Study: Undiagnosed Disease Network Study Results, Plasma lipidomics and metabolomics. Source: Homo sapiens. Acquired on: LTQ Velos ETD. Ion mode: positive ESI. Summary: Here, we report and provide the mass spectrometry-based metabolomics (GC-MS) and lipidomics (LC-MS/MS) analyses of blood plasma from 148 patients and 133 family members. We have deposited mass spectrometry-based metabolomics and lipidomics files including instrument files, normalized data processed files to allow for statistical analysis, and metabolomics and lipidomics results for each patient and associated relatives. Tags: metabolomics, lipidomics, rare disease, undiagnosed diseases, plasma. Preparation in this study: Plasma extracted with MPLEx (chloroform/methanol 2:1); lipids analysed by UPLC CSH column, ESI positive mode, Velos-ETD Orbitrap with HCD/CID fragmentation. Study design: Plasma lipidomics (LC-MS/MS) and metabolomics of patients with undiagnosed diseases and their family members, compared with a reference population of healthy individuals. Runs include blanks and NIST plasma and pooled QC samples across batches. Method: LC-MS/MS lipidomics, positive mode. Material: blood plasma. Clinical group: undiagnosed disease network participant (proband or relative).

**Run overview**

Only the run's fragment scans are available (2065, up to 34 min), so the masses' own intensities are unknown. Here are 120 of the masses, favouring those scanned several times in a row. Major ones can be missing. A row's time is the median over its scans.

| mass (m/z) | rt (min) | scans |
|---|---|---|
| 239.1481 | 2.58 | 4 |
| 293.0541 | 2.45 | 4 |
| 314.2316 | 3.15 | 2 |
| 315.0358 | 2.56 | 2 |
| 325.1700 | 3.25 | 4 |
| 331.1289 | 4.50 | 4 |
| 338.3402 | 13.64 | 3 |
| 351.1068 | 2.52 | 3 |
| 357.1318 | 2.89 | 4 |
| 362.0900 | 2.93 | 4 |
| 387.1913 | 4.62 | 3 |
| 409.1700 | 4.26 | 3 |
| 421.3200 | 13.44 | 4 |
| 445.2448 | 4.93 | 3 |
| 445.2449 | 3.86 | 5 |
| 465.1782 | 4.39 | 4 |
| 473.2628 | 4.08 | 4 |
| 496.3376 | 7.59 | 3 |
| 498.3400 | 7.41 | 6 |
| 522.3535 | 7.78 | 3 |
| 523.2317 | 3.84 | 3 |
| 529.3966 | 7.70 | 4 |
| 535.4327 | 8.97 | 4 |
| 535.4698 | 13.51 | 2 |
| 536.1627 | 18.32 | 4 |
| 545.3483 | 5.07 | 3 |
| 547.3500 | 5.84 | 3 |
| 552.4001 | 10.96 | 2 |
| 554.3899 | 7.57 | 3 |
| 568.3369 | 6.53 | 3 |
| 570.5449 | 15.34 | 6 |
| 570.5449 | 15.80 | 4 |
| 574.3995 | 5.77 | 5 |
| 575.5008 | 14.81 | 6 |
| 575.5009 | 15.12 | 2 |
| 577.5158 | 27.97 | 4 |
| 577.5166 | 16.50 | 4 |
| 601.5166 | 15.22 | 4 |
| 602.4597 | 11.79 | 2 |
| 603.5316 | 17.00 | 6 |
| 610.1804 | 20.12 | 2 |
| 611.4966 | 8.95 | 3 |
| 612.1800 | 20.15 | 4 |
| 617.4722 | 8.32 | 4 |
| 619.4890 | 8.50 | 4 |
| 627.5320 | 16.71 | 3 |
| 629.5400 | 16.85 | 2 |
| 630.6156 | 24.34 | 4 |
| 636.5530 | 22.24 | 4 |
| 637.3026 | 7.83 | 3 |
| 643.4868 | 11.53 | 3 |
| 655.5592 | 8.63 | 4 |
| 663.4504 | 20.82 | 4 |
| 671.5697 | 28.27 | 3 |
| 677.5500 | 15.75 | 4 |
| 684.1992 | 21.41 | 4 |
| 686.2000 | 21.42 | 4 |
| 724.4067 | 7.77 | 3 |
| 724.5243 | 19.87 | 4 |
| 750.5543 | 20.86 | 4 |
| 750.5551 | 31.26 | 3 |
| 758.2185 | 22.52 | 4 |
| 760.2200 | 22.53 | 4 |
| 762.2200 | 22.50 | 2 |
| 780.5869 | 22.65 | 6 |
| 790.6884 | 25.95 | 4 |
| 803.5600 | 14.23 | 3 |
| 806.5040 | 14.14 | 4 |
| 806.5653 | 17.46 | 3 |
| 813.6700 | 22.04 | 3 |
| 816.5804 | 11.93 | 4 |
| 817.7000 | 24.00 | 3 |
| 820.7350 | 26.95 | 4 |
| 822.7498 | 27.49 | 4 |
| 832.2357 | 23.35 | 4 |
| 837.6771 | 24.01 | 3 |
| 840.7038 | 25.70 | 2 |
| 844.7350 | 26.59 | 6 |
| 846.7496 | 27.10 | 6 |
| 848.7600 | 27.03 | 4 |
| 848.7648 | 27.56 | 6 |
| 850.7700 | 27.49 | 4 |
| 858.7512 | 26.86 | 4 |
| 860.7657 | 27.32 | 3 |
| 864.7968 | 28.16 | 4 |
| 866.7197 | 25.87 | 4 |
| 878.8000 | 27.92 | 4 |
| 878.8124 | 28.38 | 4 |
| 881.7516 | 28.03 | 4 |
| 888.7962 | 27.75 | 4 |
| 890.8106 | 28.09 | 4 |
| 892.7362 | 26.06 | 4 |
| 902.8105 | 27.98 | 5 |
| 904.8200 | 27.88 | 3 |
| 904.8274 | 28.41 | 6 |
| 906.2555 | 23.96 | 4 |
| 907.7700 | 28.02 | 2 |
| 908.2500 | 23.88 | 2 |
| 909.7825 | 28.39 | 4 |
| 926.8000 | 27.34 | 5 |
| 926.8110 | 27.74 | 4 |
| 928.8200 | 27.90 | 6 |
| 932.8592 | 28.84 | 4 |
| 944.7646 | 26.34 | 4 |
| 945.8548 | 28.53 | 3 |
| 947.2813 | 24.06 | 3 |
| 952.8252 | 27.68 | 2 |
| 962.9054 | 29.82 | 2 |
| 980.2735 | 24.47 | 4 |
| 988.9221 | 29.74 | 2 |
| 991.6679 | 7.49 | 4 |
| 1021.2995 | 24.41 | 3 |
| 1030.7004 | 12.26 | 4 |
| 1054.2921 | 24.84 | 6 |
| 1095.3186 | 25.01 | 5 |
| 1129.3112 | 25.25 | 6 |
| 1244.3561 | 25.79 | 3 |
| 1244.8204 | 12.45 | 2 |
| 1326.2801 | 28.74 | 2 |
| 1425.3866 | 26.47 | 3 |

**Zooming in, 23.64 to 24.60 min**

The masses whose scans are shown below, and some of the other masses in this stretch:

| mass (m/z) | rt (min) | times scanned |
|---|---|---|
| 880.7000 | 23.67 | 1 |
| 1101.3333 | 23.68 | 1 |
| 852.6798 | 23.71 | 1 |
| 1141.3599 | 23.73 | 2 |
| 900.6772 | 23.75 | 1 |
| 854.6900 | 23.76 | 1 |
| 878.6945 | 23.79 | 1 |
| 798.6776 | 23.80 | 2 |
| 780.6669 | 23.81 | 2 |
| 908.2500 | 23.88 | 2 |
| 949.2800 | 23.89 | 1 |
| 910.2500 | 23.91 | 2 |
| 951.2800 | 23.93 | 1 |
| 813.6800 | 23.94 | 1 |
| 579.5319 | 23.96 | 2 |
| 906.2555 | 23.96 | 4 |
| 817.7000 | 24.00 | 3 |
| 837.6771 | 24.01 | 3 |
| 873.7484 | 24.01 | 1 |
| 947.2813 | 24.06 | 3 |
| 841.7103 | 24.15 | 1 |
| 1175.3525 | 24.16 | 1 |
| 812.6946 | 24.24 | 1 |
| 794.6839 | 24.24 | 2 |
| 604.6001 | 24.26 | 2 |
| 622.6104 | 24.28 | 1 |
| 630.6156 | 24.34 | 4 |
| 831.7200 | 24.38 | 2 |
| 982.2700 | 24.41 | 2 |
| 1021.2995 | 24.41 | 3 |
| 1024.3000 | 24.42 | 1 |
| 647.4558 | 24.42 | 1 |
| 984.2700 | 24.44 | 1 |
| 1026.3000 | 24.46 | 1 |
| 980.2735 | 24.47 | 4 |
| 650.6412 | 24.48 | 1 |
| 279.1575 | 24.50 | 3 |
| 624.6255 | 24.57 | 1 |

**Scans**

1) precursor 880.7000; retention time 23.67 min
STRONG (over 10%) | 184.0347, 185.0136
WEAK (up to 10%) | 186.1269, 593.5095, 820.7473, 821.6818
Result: Best ion formula, uncertain: C52H97NO7P+. The selected precursor is its M+2 isotope peak.

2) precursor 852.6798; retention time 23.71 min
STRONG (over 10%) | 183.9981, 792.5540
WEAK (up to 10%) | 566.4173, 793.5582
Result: Best ion formula, uncertain: C50H95NO7P+. A better scan would help confirm this. Much of the strong signal is not assigned to this ion.

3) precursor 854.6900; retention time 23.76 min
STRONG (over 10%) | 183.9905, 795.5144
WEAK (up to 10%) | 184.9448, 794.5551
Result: Best ion formula, uncertain: C50H95NO7P+. The selected precursor is its M+2 isotope peak.

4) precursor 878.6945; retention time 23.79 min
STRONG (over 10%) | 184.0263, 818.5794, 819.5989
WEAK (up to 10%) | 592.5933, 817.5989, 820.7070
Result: Best ion formula, uncertain: C52H97NO7P+. A better scan would help confirm this. Much of the strong signal is not assigned to this ion.

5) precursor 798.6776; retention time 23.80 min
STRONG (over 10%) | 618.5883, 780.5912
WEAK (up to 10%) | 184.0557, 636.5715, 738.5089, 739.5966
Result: The ion is C47H92NO8+. A better scan would help confirm this.

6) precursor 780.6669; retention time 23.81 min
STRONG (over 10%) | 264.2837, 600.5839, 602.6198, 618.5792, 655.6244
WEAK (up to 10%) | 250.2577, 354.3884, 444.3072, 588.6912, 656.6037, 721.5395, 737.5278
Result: Ion C47H90NO7+, likely [M+H-H2O]+ of C47H91NO8; structure open. A better scan would help confirm this.
Peak formulas, by exact mass:
  618.5792 C40H76NO3+
  602.6198 C41H80NO+
  600.5839 C41H76O2+•

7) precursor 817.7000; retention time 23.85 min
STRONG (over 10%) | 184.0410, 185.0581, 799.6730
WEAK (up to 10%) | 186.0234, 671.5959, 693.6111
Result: Best ion formula, uncertain: C47H96N2O6P+. The selected precursor is its M+2 isotope peak.

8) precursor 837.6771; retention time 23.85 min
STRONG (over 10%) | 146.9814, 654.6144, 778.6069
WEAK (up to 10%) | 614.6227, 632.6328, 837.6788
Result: Likely the lipid SM 42:1;O2 (C47H95N2O6P, [M+Na]+).
Peak formulas, by exact mass:
  837.6788 precursor
  778.6069 C44H86NNaO6P+
  146.9814 C2H5NaO4P+

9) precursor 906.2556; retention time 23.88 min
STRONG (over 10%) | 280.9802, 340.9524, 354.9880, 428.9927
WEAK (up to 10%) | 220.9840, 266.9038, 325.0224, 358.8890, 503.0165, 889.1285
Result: Reads as siloxane background ion. A better scan would help confirm this.

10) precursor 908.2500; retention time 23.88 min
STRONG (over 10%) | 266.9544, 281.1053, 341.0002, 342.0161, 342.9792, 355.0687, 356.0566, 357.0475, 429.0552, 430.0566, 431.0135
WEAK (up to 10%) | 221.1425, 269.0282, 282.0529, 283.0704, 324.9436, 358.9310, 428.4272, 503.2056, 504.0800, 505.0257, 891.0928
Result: Reads as siloxane background ion. A better scan would help confirm this.

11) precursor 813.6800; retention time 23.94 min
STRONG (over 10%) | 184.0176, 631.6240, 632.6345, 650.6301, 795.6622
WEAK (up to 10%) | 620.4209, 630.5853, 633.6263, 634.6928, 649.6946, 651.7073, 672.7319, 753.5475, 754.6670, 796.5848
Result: Best ion formula, uncertain: C47H94N2O6P+. A better scan would help confirm this.

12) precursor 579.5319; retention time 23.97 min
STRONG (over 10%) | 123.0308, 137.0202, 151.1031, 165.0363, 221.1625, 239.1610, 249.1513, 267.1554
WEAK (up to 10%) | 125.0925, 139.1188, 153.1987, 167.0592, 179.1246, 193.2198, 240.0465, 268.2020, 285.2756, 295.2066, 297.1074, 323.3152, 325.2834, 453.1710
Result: The ion is C37H71O4+. A better scan would help confirm this.

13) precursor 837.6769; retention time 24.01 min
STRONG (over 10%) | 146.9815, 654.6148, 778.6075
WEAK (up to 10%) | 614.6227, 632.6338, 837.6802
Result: Likely the lipid SM 42:1;O2 (C47H95N2O6P, [M+Na]+).
Peak formulas, by exact mass:
  837.6802 precursor
  778.6075 C44H86NNaO6P+
  146.9815 C2H5NaO4P+

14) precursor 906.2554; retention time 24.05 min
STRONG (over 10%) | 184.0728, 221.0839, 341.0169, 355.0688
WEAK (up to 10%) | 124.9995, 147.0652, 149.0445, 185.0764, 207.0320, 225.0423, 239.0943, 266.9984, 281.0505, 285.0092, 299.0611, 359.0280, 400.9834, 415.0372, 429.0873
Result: Reads as siloxane background ion.

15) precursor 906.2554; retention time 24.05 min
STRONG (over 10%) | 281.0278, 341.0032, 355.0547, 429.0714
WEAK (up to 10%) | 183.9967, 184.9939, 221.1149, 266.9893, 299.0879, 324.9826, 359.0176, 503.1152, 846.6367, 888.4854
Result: Reads as siloxane background ion. A better scan would help confirm this.

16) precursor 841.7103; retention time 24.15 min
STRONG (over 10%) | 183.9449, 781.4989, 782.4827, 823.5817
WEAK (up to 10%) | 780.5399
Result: Best ion formula, uncertain: C49H98N2O6P+. A better scan would help confirm this. Much of the strong signal is not assigned to this ion.

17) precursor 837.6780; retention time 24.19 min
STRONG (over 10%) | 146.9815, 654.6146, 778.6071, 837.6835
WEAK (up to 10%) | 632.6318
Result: Likely the lipid SM 42:1;O2 (C47H95N2O6P, [M+Na]+).
Peak formulas, by exact mass:
  837.6835 precursor
  778.6071 C44H86NNaO6P+
  146.9815 C2H5NaO4P+

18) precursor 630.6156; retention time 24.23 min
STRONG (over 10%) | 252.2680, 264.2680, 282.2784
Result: Tentatively the lipid Cer 42:2;O2 (C42H81NO3, [M+H-H2O]+).
Peak formulas, by exact mass:
  282.2784 C18H36NO+
  264.2680 C18H34N+
  252.2680 C17H34N+

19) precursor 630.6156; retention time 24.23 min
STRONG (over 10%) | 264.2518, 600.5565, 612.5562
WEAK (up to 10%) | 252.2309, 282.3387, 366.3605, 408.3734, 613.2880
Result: Reads as inorganic or metal-containing ion.

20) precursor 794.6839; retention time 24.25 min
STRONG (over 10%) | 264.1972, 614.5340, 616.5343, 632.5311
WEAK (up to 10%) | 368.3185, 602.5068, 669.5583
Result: The ion is C48H92NO7+. A better scan would help confirm this.

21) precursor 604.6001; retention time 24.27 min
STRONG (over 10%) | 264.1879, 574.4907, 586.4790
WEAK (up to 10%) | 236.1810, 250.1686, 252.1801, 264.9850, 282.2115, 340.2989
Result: The ion is C40H78NO2+. A better scan would help confirm this. Much of the strong signal is not assigned to this ion.

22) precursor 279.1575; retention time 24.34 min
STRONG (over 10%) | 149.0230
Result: Ion C16H23O4+, likely [M+H]+ of C16H22O4; structure open.
Candidates for C16H22O4 [M+H]+, with the chance of each:
  Dibutyl phthalate, CCCCOC(=O)c1ccccc1C(=O)OCCCC: 0.27
  Diisobutyl phthalate, CC(C)COC(=O)c1ccccc1C(=O)OCC(C)C: 0.08
  Octyl hydrogen phthalate, CCCCCCCCOC(=O)c1ccccc1C(=O)O: 0.07
  other: 0.58
Peak formulas, by exact mass:
  149.0230 C8H5O3+

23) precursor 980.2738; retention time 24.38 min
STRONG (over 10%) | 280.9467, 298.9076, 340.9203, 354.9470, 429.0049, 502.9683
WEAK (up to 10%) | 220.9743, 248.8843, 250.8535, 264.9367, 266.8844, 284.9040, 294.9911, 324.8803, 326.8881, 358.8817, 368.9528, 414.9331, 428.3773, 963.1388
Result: Reads as siloxane background ion. A better scan would help confirm this.

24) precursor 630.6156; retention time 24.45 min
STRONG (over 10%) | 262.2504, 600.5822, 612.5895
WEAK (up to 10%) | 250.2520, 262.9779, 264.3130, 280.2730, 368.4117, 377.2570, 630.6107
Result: Best ion formula, uncertain: C42H80NO2+. A better scan would help confirm this.

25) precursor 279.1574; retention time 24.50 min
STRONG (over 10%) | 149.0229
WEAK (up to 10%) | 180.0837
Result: Ion C16H23O4+, likely [M+H]+ of C16H22O4; structure open.
Candidates for C16H22O4 [M+H]+, with the chance of each:
  Dibutyl phthalate, CCCCOC(=O)c1ccccc1C(=O)OCCCC: 0.27
  Diisobutyl phthalate, CC(C)COC(=O)c1ccccc1C(=O)OCC(C)C: 0.07
  Octyl hydrogen phthalate, CCCCCCCCOC(=O)c1ccccc1C(=O)O: 0.07
  other: 0.59
Peak formulas, by exact mass:
  149.0229 C8H5O3+

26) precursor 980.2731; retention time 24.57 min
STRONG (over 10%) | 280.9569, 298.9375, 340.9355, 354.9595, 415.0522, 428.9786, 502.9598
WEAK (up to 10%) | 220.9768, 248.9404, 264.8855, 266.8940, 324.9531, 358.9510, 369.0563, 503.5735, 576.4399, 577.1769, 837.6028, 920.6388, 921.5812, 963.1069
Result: Reads as siloxane background ion. A better scan would help confirm this.

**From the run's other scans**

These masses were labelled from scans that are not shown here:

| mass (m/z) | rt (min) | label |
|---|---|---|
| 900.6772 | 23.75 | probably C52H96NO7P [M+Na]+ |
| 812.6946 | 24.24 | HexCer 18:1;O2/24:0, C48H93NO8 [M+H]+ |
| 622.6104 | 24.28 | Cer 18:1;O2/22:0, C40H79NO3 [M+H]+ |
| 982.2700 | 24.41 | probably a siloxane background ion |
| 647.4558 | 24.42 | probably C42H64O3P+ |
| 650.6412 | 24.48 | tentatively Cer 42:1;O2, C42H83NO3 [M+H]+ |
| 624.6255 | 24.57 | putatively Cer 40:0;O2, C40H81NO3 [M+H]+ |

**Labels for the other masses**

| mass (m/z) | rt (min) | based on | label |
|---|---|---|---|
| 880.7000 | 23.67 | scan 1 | perhaps an isotope peak of C52H97NO7P+ |
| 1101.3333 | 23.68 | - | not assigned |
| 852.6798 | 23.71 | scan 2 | tentatively C50H95NO7P+ (the spectrum may be mixed) |
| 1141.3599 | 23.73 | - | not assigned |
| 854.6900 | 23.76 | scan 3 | perhaps an isotope peak of C50H95NO7P+ |
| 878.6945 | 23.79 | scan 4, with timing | probably [M+H]+ of the molecule that gives 900.6772 (C52H96NO7P) |
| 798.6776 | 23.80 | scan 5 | probably C47H92NO8+ |
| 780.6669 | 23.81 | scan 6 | probably C47H91NO8 [M+H-H2O]+ |
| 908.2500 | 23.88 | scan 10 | probably a siloxane background ion |
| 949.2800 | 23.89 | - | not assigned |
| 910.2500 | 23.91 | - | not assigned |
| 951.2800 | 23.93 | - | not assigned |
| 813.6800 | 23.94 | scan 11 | tentatively C47H94N2O6P+ |
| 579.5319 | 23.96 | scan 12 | probably C37H71O4+ |
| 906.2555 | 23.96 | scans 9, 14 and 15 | probably a siloxane background ion |
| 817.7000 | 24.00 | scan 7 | perhaps an isotope peak of C47H96N2O6P+ |
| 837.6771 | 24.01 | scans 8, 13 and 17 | likely SM 42:1;O2, C47H95N2O6P [M+Na]+ |
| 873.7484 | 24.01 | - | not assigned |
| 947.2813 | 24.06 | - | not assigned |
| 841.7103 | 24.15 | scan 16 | tentatively C49H98N2O6P+ (the spectrum may be mixed) |
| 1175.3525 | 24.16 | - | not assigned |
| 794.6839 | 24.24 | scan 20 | probably C48H92NO7+ |
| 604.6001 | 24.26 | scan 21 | probably C40H78NO2+ (the spectrum may be mixed) |
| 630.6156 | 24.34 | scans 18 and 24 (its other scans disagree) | tentatively Cer 42:2;O2, C42H81NO3 [M+H-H2O]+ |
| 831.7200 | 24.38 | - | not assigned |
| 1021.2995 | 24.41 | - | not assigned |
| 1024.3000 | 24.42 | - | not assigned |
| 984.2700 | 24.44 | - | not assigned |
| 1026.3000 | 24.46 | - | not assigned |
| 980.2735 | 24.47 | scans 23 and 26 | probably a siloxane background ion |
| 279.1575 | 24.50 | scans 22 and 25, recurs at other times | probably C16H22O4 [M+H]+ (perhaps background, or a peak's tail) |

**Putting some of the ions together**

- At 23.75 min, 2 masses probably come from one molecule, C52H96NO7P: 900.6772 [M+Na]+ and 878.6945 [M+H]+.